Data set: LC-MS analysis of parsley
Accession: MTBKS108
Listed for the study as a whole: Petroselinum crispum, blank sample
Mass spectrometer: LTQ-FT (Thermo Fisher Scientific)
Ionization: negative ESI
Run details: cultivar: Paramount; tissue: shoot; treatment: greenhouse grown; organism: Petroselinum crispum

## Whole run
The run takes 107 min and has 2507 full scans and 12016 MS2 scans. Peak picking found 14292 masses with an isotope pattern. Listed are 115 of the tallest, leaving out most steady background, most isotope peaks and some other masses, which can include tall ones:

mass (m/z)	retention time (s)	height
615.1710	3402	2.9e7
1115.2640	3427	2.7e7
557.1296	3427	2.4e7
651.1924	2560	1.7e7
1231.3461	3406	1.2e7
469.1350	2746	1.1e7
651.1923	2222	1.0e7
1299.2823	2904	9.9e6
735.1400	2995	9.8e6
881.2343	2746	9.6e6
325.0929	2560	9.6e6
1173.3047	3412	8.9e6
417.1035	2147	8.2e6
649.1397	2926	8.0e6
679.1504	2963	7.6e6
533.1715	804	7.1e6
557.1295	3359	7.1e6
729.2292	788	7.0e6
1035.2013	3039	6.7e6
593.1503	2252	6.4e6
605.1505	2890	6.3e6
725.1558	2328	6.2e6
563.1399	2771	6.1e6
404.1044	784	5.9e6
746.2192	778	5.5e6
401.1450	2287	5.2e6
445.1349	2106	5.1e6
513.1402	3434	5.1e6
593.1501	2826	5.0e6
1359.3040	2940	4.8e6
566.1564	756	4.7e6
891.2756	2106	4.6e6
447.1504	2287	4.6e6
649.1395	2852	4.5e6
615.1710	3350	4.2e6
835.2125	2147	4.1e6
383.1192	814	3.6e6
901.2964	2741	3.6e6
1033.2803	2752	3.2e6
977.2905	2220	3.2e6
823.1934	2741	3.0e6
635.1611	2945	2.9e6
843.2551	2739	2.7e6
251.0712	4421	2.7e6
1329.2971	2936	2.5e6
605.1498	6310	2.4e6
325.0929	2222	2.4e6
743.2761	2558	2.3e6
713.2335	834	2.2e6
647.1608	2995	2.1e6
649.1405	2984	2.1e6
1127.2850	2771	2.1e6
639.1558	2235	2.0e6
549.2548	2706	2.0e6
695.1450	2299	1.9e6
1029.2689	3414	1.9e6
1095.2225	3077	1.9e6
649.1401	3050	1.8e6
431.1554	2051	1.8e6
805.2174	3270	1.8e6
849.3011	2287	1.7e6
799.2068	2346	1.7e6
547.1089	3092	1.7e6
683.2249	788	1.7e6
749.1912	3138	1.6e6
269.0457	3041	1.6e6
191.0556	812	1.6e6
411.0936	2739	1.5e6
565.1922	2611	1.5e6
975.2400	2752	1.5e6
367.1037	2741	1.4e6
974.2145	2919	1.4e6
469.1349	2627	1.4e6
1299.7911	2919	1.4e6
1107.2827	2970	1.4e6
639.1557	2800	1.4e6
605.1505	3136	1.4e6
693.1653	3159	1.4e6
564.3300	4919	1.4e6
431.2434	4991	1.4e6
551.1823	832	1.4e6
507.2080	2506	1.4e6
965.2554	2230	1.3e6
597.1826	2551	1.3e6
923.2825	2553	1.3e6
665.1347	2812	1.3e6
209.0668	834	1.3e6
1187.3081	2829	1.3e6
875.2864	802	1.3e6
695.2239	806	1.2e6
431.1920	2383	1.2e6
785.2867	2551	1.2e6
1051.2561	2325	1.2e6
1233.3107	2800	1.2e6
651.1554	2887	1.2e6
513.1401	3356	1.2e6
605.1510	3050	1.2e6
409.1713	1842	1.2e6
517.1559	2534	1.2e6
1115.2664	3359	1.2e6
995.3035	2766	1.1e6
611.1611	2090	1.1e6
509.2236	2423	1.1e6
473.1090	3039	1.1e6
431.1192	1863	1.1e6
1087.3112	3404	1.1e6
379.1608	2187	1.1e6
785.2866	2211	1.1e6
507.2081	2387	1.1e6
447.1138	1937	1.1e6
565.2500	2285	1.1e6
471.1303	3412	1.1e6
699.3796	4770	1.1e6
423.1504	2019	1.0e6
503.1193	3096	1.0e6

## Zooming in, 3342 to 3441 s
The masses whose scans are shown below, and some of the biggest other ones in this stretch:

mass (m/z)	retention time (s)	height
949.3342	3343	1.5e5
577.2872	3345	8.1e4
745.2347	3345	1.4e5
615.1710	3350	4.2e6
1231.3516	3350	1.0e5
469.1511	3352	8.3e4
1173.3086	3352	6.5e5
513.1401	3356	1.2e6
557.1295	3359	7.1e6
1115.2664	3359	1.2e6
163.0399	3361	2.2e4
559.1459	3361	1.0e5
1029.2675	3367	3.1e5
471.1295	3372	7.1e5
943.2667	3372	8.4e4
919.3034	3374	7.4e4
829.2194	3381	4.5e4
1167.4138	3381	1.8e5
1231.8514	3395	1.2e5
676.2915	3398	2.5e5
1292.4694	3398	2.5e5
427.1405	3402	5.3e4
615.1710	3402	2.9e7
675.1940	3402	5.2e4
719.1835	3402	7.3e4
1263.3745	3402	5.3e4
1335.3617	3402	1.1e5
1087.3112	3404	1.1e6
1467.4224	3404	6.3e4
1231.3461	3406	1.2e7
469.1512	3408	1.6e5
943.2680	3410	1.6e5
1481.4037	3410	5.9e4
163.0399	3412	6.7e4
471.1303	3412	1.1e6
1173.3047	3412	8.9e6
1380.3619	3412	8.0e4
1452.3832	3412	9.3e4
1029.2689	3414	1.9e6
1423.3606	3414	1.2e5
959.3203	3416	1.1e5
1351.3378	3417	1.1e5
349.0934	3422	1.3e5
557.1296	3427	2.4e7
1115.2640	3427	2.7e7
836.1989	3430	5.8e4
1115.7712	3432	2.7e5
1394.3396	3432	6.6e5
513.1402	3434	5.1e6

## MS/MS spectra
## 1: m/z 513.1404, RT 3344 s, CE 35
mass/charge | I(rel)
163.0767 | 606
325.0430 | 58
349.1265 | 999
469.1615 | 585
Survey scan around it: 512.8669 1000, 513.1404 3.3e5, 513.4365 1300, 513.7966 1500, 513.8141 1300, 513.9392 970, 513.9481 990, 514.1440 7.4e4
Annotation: Candidate ion formulas, none certain: C18H31N2O11P2-, score 0.39.

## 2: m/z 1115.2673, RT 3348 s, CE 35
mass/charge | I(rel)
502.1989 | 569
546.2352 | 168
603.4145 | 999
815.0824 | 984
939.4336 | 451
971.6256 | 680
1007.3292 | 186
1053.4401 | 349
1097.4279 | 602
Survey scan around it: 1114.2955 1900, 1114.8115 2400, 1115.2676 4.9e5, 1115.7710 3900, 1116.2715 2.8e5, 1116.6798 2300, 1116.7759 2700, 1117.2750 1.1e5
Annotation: Best ion formula, uncertain: C54H51O26-. A better scan would help confirm this. Some main peaks are unassigned, so the spectrum may be mixed.

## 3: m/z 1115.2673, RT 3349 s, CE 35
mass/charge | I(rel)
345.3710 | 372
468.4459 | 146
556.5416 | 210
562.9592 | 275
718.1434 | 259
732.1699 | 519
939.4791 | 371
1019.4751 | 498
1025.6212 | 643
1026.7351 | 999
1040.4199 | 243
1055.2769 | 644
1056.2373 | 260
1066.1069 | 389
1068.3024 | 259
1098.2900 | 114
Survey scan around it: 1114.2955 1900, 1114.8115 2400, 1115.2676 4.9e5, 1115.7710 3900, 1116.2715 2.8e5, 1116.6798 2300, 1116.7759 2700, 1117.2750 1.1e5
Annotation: Best ion formula, uncertain: C54H51O26-. A better scan would help confirm this. Some main peaks are unassigned, so the spectrum may be mixed.

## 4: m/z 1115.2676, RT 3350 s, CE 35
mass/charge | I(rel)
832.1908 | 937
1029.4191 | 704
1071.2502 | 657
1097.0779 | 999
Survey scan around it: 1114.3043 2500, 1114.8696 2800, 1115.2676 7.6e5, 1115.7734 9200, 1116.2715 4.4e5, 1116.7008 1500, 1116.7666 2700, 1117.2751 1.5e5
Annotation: Best ion formula, uncertain: C54H51O26-. A better scan would help confirm this. Some main peaks are unassigned, so the spectrum may be mixed.

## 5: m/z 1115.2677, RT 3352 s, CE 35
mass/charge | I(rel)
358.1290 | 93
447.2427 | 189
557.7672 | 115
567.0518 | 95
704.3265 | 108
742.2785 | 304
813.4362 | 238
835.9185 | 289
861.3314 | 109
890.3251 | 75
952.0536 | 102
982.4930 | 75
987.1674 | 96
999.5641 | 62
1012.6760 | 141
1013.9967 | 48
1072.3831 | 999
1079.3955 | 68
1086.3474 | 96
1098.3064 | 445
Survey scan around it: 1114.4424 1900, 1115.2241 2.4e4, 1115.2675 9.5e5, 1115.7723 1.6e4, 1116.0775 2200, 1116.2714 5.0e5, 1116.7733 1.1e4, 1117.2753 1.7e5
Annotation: Best ion formula, uncertain: C54H51O26-. A better scan would help confirm this. Some main peaks are unassigned, so the spectrum may be mixed.

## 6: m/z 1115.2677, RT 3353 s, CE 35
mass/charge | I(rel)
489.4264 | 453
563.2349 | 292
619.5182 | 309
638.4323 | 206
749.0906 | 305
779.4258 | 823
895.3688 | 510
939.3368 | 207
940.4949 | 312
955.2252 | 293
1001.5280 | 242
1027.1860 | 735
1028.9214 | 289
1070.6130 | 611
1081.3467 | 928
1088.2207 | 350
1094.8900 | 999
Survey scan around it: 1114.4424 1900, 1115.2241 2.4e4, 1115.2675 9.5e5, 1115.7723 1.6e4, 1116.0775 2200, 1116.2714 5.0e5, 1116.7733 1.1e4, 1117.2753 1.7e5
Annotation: Best ion formula, uncertain: C54H51O26-. A better scan would help confirm this. Some main peaks are unassigned, so the spectrum may be mixed.

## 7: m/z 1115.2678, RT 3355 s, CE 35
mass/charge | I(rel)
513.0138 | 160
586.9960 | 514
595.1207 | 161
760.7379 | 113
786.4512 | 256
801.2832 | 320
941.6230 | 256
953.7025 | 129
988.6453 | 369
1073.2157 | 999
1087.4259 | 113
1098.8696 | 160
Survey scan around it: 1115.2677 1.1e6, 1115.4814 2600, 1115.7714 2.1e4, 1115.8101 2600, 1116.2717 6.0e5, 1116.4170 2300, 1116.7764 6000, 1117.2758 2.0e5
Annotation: Best ion formula, uncertain: C54H51O26-. A better scan would help confirm this. Some main peaks are unassigned, so the spectrum may be mixed.

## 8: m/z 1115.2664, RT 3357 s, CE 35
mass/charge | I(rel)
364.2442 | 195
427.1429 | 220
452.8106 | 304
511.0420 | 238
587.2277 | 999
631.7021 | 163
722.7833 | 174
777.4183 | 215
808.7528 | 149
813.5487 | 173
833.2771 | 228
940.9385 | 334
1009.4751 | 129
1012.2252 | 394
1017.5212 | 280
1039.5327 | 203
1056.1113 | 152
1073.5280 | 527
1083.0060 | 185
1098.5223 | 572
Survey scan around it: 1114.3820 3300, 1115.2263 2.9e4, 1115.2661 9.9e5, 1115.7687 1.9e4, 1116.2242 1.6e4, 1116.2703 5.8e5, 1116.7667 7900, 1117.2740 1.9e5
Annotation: Best ion formula, uncertain: C54H51O26-. A better scan would help confirm this. Some main peaks are unassigned, so the spectrum may be mixed.

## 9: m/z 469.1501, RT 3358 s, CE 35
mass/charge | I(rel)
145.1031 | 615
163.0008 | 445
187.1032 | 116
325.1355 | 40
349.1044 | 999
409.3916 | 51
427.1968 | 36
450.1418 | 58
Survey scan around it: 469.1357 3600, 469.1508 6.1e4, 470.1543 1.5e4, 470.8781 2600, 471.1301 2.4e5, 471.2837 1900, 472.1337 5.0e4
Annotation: Candidate ion formulas, none certain: C24H23F2N4O2S-, score 0.27.

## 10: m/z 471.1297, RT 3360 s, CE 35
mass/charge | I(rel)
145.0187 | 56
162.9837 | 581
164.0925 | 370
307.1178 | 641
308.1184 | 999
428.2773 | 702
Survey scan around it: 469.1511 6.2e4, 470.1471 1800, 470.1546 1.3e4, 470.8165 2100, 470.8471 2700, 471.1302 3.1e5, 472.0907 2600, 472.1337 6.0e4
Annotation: The ion is C24H23O10-. A better scan would help confirm this. Some main peaks are unassigned, so the spectrum may be mixed.

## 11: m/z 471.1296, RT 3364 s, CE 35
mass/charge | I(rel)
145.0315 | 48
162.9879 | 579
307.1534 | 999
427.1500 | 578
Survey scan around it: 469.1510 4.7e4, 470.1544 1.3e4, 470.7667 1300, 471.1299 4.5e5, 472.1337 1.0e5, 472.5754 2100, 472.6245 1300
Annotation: The ion is C24H23O10-. A better scan would help confirm this. Some main peaks are unassigned, so the spectrum may be mixed.

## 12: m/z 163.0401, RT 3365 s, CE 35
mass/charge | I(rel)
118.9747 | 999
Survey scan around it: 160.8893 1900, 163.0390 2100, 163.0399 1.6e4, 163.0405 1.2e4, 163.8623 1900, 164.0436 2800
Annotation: Best ion formula, uncertain: C9H7O3-. Some main peaks are unassigned, so the spectrum may be mixed.

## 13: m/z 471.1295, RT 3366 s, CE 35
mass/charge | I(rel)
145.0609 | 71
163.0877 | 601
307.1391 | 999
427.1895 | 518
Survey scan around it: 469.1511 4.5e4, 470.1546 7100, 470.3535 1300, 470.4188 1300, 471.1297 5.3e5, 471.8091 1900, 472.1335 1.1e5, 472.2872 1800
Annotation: The ion is C24H23O10-. A better scan would help confirm this. Some main peaks are unassigned, so the spectrum may be mixed.

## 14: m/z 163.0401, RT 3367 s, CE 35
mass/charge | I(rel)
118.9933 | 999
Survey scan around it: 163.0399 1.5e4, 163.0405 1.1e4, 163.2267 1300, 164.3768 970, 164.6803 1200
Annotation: Best ion formula, uncertain: C9H7O3-. Some main peaks are unassigned, so the spectrum may be mixed. The spectrum may be mixed.

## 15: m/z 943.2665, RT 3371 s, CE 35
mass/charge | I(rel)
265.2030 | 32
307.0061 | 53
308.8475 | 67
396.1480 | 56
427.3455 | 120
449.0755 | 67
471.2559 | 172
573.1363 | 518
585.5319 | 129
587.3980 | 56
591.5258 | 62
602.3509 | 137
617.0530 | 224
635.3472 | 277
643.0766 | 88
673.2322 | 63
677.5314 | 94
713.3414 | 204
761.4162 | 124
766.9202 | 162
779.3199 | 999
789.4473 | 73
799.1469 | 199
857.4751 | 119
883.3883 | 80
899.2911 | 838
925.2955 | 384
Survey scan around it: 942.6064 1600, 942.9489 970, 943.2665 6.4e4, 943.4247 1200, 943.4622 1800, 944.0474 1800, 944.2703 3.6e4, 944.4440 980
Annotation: Best ion formula, uncertain: C48H47O20-. A better scan would help confirm this. Some main peaks are unassigned, so the spectrum may be mixed.

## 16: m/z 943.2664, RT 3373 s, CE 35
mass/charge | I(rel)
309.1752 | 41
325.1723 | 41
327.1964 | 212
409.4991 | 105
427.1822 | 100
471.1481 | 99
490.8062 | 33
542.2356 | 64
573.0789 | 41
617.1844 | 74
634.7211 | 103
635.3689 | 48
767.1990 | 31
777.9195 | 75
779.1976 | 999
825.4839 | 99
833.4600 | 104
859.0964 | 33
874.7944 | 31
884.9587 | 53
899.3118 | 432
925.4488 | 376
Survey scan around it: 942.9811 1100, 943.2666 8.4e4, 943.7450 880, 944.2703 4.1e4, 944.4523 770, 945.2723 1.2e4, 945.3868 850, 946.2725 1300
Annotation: Best ion formula, uncertain: C48H47O20-. (p = 0.57).
Assigned peaks: 327.1964 C21H27O3-; 427.1822 C17H31O12-; 617.1844 C37H29O9-; 779.1976 C42H35O15-

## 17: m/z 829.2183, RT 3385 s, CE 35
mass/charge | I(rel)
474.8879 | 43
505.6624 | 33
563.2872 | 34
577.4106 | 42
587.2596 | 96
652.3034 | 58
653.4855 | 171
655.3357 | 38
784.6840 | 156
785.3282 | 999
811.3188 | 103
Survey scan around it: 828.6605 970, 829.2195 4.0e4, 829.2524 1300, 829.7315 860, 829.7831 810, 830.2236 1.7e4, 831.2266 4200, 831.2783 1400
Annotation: Best ion formula, uncertain: C39H41O20-. Some main peaks are unassigned, so the spectrum may be mixed.

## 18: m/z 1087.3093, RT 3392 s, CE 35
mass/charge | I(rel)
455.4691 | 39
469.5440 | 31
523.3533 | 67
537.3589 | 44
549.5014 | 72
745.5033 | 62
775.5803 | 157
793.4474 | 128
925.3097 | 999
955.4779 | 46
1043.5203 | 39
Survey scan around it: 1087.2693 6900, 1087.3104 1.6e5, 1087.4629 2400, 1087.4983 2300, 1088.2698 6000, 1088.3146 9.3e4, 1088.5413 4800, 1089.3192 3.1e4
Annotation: Best ion formula, uncertain: C54H55O24-. (p = 0.68)

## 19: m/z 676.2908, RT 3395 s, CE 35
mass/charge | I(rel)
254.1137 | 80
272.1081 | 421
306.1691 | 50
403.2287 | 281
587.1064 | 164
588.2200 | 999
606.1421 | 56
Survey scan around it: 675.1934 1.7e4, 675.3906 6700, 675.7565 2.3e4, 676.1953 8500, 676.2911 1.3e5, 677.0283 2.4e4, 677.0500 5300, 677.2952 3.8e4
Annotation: No annotation.

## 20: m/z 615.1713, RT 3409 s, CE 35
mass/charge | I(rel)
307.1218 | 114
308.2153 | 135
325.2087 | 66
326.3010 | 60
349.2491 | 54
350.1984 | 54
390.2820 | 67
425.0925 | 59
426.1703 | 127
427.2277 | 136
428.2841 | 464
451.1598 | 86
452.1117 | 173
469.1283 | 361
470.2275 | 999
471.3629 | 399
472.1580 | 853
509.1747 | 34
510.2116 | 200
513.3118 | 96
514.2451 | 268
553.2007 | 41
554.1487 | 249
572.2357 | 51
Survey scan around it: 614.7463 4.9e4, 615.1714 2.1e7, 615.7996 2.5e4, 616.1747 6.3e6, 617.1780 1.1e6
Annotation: Best ion formula, uncertain: C30H31O14-. Some main peaks are unassigned, so the spectrum may be mixed.

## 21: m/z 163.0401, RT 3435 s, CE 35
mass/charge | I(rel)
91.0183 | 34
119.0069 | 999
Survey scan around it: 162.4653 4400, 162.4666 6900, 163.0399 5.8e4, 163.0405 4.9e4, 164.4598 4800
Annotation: Ion C9H7O3-, likely [M-H]- of C9H8O3; structure open. Some main peaks are unassigned, so the spectrum may be mixed. The spectrum may be mixed.

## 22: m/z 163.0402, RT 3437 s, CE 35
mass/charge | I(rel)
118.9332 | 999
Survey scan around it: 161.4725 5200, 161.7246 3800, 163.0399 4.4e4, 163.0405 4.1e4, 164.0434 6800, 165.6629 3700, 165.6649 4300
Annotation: Best ion formula, uncertain: C9H7O3-. A better scan would help confirm this. Some main peaks are unassigned, so the spectrum may be mixed.

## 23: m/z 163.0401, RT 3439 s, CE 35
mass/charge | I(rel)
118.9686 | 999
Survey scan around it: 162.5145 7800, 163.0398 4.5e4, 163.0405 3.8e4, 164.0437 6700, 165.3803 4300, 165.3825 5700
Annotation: Best ion formula, uncertain: C9H7O3-. Some main peaks are unassigned, so the spectrum may be mixed. The spectrum may be mixed.

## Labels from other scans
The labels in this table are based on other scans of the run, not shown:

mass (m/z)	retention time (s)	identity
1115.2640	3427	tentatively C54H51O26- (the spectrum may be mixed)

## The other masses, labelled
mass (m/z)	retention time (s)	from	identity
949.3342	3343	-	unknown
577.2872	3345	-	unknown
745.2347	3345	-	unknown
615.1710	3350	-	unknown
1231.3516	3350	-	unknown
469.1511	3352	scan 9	unknown
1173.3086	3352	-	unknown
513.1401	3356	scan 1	unknown
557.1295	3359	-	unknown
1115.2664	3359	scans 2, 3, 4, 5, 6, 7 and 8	tentatively C54H51O26- (the spectrum may be mixed)
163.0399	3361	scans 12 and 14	tentatively C9H7O3- (the spectrum may be mixed)
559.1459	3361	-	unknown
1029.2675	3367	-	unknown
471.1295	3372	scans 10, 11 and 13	probably C24H23O10- (the spectrum may be mixed)
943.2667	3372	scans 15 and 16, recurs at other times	tentatively C48H47O20- (the spectrum may be mixed) (perhaps background, or a peak's tail)
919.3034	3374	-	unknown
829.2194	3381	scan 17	tentatively C39H41O20- (the spectrum may be mixed)
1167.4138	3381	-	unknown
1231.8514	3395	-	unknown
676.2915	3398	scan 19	unknown
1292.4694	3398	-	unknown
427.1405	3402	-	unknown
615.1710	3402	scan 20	tentatively C30H31O14- (the spectrum may be mixed)
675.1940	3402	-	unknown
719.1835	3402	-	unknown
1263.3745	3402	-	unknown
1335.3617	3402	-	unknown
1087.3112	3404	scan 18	tentatively C54H55O24-
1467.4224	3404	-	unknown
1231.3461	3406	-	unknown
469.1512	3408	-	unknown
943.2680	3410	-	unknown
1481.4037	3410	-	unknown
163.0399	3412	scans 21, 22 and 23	probably C9H8O3 [M-H]- (the spectrum may be mixed)
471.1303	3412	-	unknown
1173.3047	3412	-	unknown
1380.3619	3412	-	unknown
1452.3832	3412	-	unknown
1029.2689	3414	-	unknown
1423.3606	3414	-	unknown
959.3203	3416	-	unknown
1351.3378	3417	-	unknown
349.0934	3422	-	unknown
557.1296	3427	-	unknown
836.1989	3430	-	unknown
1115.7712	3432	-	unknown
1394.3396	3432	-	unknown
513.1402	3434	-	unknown